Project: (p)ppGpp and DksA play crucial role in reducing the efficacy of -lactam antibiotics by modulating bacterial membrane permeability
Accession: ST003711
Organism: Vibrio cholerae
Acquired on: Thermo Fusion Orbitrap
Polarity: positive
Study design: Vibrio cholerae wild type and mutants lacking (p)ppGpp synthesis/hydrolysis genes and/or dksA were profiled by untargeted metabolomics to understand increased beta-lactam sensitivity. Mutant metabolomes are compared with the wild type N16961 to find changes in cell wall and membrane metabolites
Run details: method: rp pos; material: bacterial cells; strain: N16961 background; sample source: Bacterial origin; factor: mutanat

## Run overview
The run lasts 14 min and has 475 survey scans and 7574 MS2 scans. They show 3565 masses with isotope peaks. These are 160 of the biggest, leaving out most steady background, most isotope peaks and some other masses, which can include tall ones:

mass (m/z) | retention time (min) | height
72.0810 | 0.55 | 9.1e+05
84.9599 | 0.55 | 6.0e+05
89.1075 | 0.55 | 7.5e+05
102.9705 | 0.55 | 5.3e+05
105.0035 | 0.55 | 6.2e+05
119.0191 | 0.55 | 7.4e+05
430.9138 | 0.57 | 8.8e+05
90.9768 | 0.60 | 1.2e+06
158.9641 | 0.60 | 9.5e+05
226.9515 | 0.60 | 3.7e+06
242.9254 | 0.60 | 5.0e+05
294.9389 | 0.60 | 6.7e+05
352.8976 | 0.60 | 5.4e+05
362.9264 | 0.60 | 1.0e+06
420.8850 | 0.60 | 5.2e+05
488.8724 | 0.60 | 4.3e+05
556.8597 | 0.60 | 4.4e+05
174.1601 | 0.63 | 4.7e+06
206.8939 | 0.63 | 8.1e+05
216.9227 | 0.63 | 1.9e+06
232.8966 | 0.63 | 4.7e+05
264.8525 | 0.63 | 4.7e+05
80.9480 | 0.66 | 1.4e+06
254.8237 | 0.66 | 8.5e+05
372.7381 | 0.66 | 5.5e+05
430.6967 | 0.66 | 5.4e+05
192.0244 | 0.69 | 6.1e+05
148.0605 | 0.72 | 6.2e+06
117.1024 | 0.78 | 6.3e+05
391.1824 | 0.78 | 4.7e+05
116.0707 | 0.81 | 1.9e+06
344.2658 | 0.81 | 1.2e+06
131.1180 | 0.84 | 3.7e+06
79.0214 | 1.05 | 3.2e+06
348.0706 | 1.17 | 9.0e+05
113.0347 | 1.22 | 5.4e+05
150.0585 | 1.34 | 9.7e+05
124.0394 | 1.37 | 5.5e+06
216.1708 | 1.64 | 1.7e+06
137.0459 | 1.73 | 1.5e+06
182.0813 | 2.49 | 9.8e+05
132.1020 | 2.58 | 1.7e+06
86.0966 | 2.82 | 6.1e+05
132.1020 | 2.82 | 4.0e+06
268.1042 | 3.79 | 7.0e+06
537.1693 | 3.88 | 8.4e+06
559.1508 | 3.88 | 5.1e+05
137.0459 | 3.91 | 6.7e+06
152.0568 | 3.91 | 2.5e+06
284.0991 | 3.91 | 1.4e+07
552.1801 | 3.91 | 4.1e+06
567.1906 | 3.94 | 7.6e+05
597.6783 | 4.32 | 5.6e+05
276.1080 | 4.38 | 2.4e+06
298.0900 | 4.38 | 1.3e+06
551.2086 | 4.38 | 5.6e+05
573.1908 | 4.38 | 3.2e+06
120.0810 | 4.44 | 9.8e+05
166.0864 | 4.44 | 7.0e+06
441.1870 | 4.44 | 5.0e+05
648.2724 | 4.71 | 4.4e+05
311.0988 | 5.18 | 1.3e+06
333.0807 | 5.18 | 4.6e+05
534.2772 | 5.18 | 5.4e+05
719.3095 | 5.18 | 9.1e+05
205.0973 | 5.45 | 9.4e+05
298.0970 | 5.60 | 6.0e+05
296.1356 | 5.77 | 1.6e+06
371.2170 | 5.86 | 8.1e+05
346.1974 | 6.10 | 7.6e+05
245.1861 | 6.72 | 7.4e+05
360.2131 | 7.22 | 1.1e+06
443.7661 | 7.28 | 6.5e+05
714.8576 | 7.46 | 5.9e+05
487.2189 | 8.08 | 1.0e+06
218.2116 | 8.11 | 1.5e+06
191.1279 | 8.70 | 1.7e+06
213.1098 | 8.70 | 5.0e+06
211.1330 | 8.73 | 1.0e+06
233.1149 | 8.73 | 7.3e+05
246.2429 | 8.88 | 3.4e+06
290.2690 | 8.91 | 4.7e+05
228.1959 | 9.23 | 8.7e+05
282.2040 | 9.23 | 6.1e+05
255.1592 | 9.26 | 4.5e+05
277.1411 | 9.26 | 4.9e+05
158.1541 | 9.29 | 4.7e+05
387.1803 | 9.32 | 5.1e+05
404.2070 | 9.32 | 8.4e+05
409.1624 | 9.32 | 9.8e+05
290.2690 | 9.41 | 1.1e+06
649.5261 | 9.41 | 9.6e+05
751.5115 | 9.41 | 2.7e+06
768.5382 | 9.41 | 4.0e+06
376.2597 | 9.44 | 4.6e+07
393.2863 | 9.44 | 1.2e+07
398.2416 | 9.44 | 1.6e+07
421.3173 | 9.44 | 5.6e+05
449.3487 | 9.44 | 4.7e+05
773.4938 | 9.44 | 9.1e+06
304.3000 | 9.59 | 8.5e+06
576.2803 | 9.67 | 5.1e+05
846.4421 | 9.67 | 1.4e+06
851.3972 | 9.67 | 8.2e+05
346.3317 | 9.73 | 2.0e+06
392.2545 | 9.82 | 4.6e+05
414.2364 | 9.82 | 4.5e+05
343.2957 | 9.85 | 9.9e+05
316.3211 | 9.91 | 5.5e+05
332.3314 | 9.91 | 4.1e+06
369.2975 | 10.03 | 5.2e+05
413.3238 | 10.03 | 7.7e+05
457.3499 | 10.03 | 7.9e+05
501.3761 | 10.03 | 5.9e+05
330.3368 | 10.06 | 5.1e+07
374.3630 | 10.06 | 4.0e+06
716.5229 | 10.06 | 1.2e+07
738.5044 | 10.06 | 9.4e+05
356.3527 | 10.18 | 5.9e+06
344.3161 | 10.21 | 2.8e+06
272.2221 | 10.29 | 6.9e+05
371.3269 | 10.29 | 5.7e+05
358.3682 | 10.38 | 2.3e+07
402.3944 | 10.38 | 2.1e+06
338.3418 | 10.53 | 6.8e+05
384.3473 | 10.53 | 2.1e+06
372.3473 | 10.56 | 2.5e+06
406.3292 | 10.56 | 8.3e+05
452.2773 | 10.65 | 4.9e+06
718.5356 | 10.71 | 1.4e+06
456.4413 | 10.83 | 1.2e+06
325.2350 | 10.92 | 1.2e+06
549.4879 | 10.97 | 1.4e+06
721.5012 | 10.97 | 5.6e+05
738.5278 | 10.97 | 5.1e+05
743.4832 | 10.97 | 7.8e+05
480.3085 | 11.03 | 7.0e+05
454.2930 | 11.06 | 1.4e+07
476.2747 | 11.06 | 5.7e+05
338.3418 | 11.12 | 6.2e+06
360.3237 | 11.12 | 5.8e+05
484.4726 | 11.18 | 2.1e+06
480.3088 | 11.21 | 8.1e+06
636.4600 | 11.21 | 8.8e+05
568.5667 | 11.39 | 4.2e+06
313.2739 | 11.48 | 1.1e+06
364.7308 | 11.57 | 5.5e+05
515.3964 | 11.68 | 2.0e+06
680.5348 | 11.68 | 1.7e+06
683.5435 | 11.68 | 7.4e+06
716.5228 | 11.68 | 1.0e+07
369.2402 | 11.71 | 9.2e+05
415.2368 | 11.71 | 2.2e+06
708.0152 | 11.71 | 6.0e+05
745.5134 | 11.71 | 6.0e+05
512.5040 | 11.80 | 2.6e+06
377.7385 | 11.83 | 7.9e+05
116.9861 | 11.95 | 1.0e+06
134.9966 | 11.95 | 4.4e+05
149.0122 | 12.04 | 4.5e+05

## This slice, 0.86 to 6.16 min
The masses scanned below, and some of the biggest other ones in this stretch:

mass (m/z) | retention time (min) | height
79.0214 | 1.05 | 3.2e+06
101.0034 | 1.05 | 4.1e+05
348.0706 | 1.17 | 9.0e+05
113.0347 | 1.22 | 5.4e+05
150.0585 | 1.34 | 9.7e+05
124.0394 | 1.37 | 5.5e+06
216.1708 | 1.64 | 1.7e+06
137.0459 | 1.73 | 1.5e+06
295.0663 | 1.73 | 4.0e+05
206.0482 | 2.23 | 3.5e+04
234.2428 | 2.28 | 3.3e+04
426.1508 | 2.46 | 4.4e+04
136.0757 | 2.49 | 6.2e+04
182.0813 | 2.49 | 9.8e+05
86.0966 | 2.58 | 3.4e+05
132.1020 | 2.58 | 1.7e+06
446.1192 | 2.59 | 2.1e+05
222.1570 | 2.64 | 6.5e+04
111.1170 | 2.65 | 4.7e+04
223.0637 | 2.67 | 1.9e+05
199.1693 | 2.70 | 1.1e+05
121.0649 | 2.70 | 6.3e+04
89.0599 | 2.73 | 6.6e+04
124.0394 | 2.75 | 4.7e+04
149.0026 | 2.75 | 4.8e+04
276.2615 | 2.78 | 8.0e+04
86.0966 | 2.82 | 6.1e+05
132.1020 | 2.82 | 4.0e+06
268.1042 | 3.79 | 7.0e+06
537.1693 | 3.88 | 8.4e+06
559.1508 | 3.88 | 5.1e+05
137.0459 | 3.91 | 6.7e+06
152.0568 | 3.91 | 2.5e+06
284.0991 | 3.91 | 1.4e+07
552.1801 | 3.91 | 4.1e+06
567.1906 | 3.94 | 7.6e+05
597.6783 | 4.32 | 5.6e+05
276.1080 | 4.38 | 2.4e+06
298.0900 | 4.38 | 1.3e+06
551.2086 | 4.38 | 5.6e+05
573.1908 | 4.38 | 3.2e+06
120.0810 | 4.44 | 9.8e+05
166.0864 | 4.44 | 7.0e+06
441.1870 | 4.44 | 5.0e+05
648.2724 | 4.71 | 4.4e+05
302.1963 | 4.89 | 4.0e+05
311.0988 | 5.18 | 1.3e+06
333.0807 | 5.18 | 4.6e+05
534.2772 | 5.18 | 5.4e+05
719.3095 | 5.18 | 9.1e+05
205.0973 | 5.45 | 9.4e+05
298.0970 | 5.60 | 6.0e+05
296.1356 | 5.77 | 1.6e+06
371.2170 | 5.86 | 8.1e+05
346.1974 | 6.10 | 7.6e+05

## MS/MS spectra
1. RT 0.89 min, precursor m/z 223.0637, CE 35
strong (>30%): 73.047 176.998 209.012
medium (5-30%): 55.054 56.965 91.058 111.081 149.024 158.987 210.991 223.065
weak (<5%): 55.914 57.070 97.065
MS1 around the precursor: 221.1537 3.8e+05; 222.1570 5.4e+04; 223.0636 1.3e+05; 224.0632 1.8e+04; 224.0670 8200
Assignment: Reads as metal adduct ion.

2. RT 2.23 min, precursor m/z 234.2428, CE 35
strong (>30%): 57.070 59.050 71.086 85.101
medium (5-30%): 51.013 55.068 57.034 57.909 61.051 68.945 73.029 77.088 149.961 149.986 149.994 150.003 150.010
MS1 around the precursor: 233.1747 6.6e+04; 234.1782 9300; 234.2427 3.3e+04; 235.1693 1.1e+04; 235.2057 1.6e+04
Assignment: C13H32NO2+; most likely C13H28O2 as [M+NH4]+. No structure assigned. Likely class: Organooxygen compounds.
Annotated peaks: m/z 85.101 C6H13+; m/z 71.086 C5H11+; m/z 59.050 C3H7O+; m/z 57.070 C4H9+; m/z 57.034 C3H5O+

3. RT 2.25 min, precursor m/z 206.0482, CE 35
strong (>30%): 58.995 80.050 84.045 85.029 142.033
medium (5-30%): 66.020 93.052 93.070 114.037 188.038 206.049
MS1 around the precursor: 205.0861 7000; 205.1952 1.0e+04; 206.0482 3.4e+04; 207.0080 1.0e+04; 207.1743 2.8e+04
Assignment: Ion formula C7H12NO4S+; adduct and structure open. Likely class: Carboxylic acids and derivatives.
Annotated peaks: m/z 206.049 C7H12NO4S+ (precursor); m/z 188.038 C7H10NO3S+ (H2O lost); m/z 142.033 C6H8NOS+ (CH2O2 + H2O lost); m/z 114.037 C5H8NS+ (C2H4O4 lost); m/z 93.070 C7H9+; m/z 85.029 C4H5O2+; m/z 84.045 C4H6NO+; m/z 80.050 C5H6N+; m/z 58.995 C2H3S+

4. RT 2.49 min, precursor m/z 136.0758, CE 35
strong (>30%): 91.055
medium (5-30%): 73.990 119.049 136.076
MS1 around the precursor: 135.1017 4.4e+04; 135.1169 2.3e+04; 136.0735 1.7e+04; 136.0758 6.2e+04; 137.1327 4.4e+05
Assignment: Ion formula C8H10NO+; adduct and structure open. May be an in-source fragment.
Annotated peaks: m/z 136.076 C8H10NO+ (precursor); m/z 119.049 C8H7O+ (NH3 lost); m/z 91.055 C7H7+ (CH3NO lost)

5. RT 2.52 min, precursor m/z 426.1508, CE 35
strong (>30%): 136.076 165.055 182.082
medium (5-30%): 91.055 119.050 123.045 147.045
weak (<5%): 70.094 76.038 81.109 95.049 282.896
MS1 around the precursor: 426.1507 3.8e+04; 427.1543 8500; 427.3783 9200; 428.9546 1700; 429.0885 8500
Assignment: Formula only (level 4): C18H23N3O9, [M+H]+.
Annotated peaks: m/z 182.082 C9H12NO3+; m/z 165.055 C9H9O3+; m/z 147.045 C9H7O2+; m/z 136.076 C8H10NO+; m/z 123.045 C7H7O2+; m/z 119.050 C8H7O+; m/z 91.055 C7H7+

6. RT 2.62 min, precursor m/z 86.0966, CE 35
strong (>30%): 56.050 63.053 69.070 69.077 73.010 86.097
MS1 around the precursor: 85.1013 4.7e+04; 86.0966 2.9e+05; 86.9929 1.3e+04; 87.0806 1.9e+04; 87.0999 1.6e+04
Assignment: Ion formula C5H12N+; adduct and structure open.
Annotated peaks: m/z 86.097 C5H12N+ (precursor); m/z 69.070 C5H9+ (NH3 lost); m/z 56.050 C3H6N+ (C2H6 lost)
Structure candidates for C5H11N [M+H]+, most likely first: Cyclopentylamine, NC1CCCC1 14%; Piperidine, C1CCNCC1 7%; 3-methylbutan-2-imine, CC(=N)C(C)C 4%; other 75%

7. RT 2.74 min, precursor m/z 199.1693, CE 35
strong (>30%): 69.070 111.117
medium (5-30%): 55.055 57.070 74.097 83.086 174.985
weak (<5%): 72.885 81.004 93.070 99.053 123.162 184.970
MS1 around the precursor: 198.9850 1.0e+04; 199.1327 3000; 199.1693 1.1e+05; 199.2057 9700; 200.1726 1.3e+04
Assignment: C12H23O2+; most likely C12H22O2 as [M+H]+. No structure assigned.
Annotated peaks: m/z 111.117 C8H15+ (C4H8O2 lost); m/z 83.086 C6H11+; m/z 69.070 C5H9+; m/z 57.070 C4H9+; m/z 55.055 C4H7+

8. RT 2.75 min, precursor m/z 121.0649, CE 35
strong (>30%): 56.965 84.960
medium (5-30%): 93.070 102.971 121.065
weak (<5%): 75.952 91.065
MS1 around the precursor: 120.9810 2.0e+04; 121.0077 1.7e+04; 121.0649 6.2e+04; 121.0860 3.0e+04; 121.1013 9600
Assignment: Tentative composition C8H9O+. The call may need more than this one scan. Much of the strong signal is not assigned to this ion. The spectrum may be mixed.

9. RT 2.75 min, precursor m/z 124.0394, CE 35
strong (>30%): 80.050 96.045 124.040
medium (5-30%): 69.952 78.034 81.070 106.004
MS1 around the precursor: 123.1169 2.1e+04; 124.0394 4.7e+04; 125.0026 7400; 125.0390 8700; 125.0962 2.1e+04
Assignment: [M+H]+ of C6H5NO2, probably nicotinic acid, O=C(O)c1cccnc1. Likely class: Pyridines and derivatives.
Annotated peaks: m/z 124.040 C6H6NO2+ (precursor); m/z 96.045 C5H6NO+ (CO lost); m/z 80.050 C5H6N+ (CO2 lost); m/z 78.034 C5H4N+ (CH2O2 lost)
Structure candidates for C6H5NO2 [M+H]+, most likely first: nicotinic acid, O=C(O)c1cccnc1 73%; Isonicotinic acid, O=C(O)c1ccncc1 7%; 1,4-dihydrofuro[3,4-b]pyrrol-6-one, O=C1OCc2cc[nH]c21 3%; other 17%

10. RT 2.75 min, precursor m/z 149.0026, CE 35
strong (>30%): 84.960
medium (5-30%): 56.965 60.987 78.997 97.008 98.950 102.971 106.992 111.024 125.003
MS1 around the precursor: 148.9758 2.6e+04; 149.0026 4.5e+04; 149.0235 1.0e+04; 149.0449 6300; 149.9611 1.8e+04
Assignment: Likely calcium adduct ion: CaC5H5N2O+. The spectrum may be mixed.

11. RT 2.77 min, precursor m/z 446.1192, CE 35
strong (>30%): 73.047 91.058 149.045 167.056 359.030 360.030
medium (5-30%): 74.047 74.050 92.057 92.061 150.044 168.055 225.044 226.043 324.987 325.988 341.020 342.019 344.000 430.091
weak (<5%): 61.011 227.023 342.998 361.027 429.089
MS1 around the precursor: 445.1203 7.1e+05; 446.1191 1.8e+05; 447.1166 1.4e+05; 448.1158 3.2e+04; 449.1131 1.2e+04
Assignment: Reads as siloxane background ion.

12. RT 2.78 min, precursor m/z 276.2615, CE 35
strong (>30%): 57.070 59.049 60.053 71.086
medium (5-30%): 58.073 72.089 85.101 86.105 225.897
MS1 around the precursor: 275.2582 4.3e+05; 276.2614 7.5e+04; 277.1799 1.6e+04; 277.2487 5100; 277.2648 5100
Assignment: C16H35O3+; most likely C16H34O3 as [M+H]+. No structure assigned. What was isolated is the M+1 isotope of that ion.

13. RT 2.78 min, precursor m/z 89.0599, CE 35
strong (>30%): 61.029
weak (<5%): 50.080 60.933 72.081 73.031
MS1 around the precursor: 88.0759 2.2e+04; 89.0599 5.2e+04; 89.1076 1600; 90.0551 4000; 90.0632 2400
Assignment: Ion formula C4H9O2+; adduct and structure open. This scan alone may not settle the call.
Annotated peaks: m/z 61.029 C2H5O2+ (C2H4 lost)
Structure candidates for C4H8O2 [M+H]+, most likely first: Ethyl acetate, CCOC(C)=O 36%; Isopropyl formate, CC(C)OC=O 3%; other 61%

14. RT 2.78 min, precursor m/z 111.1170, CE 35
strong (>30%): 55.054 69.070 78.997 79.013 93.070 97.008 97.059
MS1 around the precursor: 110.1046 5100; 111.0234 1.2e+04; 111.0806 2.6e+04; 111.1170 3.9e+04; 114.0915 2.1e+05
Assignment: Ion formula C8H15+; adduct and structure open. Much of the strong signal is not assigned to this ion. The spectrum may be mixed.

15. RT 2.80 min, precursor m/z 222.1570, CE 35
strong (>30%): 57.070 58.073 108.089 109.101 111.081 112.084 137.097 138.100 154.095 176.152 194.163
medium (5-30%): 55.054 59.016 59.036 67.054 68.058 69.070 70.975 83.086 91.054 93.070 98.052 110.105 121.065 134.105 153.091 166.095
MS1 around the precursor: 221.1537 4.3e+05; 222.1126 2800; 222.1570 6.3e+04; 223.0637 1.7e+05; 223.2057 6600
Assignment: Ion formula C14H21O2+; adduct and structure open. What was isolated is the M+1 isotope of that ion.

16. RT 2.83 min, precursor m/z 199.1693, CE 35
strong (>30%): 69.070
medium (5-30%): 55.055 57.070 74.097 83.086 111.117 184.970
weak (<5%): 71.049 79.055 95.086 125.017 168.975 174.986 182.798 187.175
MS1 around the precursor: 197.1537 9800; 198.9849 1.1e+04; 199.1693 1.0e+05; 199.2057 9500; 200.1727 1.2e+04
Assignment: C12H23O2+; most likely C12H22O2 as [M+H]+. No structure assigned.
Annotated peaks: m/z 111.117 C8H15+ (C4H8O2 lost); m/z 83.086 C6H11+; m/z 69.070 C5H9+; m/z 57.070 C4H9+; m/z 55.055 C4H7+

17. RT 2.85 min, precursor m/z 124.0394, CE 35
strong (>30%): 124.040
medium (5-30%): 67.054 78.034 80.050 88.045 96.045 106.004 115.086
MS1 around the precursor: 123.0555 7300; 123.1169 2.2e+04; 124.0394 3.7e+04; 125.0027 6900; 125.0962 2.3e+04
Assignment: Tentatively nicotinic acid, O=C(O)c1cccnc1 or a related isomer (C6H5NO2, [M+H]+). Likely class: Pyridines and derivatives.
Annotated peaks: m/z 124.040 C6H6NO2+ (precursor); m/z 96.045 C5H6NO+ (CO lost); m/z 80.050 C5H6N+ (CO2 lost); m/z 78.034 C5H4N+ (CH2O2 lost)
Structure candidates for C6H5NO2 [M+H]+, most likely first: nicotinic acid, O=C(O)c1cccnc1 43%; other 57%

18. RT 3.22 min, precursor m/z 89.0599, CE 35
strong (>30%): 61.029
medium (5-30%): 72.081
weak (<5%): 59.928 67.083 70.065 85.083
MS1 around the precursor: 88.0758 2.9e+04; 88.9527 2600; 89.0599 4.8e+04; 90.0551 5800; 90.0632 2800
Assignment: Tentatively Ethyl acetate, CCOC(C)=O or a related isomer (C4H8O2, [M+H]+).
Annotated peaks: m/z 61.029 C2H5O2+ (C2H4 lost)
Structure candidates for C4H8O2 [M+H]+, most likely first: Ethyl acetate, CCOC(C)=O 48%; other 52%

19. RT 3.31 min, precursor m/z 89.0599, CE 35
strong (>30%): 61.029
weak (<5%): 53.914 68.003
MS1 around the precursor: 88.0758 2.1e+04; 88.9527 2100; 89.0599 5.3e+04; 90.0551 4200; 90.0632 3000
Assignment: C4H9O2+; most likely C4H8O2 as [M+H]+. No structure assigned.
Annotated peaks: m/z 61.029 C2H5O2+ (C2H4 lost)
Structure candidates for C4H8O2 [M+H]+, most likely first: Ethyl acetate, CCOC(C)=O 32%; Isopropyl formate, CC(C)OC=O 9%; 1,3-Dioxane, C1COCOC1 3%; other 56%

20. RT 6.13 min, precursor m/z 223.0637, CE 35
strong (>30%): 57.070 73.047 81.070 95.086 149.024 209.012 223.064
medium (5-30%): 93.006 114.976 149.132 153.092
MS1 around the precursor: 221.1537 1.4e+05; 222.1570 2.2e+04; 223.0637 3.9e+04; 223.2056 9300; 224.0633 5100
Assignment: Fragments with one fitting formula: 95.086 C7H11+, 81.070 C6H9+, 57.070 C4H9+.

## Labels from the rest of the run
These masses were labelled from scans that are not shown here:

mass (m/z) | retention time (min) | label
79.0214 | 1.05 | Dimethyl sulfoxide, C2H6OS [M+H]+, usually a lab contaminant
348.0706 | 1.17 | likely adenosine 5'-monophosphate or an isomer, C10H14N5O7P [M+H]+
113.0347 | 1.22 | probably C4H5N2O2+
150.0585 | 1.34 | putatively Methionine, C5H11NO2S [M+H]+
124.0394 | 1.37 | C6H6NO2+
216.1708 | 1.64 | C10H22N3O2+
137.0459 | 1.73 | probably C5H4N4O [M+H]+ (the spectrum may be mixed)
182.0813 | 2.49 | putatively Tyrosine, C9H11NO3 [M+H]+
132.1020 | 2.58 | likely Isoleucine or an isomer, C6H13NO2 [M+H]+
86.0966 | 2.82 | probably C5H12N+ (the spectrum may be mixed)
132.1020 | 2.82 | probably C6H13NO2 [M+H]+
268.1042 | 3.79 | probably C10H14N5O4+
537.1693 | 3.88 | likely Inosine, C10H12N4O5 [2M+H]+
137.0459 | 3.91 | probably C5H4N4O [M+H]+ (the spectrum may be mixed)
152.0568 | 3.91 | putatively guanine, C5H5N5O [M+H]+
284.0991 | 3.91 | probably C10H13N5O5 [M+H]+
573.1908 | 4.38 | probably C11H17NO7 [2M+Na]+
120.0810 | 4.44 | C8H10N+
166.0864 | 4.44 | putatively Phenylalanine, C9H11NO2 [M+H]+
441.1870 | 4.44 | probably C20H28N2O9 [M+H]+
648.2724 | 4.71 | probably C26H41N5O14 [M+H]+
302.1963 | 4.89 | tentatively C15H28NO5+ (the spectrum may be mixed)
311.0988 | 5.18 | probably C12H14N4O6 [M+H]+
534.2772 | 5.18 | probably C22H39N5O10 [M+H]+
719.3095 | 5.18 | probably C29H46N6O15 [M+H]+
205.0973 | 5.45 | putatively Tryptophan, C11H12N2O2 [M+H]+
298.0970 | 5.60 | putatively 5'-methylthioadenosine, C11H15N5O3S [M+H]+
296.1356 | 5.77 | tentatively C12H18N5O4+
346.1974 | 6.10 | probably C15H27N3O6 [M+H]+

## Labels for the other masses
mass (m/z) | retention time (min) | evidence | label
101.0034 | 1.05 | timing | probably [M+Na]+ of the molecule that gives 79.0214 (Dimethyl sulfoxide), usually a lab contaminant
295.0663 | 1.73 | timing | probably [2M+Na]+ of the molecule that gives 137.0459 (C5H4N4O)
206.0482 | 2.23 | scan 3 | C7H12NO4S+
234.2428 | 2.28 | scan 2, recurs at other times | probably C13H28O2 [M+NH4]+ (perhaps background, or a peak's tail)
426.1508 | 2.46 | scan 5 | probably C18H23N3O9 [M+H]+
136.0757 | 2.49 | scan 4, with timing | C8H10NO+, probably an in-source fragment of the molecule that gives 426.1508 (C18H23N3O9)
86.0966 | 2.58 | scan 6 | C5H12N+
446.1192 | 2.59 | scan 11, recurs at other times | probably a siloxane background ion (perhaps background, or a peak's tail)
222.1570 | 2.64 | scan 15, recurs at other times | perhaps an isotope peak of C14H21O2+ (perhaps background, or a peak's tail)
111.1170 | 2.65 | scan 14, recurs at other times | probably C8H15+ (the spectrum may be mixed) (perhaps background, or a peak's tail)
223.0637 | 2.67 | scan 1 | probably a metal adduct ion
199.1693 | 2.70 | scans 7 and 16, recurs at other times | probably C12H22O2 [M+H]+ (perhaps background, or a peak's tail)
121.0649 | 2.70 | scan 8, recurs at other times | tentatively C8H9O+ (the spectrum may be mixed) (perhaps background, or a peak's tail)
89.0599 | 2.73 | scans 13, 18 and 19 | tentatively Ethyl acetate or an isomer, C4H8O2 [M+H]+, usually a lab contaminant
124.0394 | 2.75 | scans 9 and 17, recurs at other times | likely nicotinic acid, C6H5NO2 [M+H]+ (perhaps background, or a peak's tail)
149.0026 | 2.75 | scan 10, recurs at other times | probably a calcium adduct ion (perhaps background, or a peak's tail)
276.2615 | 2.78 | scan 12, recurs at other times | perhaps an isotope peak of C16H35O3+ (perhaps background, or a peak's tail)
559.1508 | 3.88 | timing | probably [2M+Na]+ of the molecule that gives 537.1693 (likely Inosine)
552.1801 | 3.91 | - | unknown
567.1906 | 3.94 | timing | probably [2M+H]+ of the molecule that gives 284.0991 (C10H13N5O5)
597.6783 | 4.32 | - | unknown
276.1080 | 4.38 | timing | probably [M+H]+ of the molecule that gives 573.1908 (C11H17NO7)
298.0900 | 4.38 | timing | probably [M+Na]+ of the molecule that gives 573.1908 (C11H17NO7)
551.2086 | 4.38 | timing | probably [2M+H]+ of the molecule that gives 573.1908 (C11H17NO7)
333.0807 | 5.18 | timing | probably [M+Na]+ of the molecule that gives 311.0988 (C12H14N4O6)
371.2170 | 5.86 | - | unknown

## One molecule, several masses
- At 1.05 min, 2 masses probably come from one molecule, Dimethyl sulfoxide (C2H6OS), usually a lab contaminant: 79.0214 [M+H]+ and 101.0034 [M+Na]+.
- At 1.73 min, 2 masses probably come from one molecule, C5H4N4O: 137.0459 [M+H]+ and 295.0663 [2M+Na]+.
- At 2.46 min, 2 masses probably come from one molecule, C18H23N3O9: 426.1508 [M+H]+ and 136.0757 fragment.
- At 3.88 min, 2 masses probably come from one molecule, likely Inosine (C10H12N4O5): 537.1693 [2M+H]+ and 559.1508 [2M+Na]+.
- At 3.91 min, 2 masses probably come from one molecule, C10H13N5O5: 284.0991 [M+H]+ and 567.1906 [2M+H]+.
- At 4.38 min, 4 masses probably come from one molecule, C11H17NO7: 573.1908 [2M+Na]+, 276.1080 [M+H]+, 298.0900 [M+Na]+ and 551.2086 [2M+H]+.
- At 5.18 min, 2 masses probably come from one molecule, C12H14N4O6: 311.0988 [M+H]+ and 333.0807 [M+Na]+.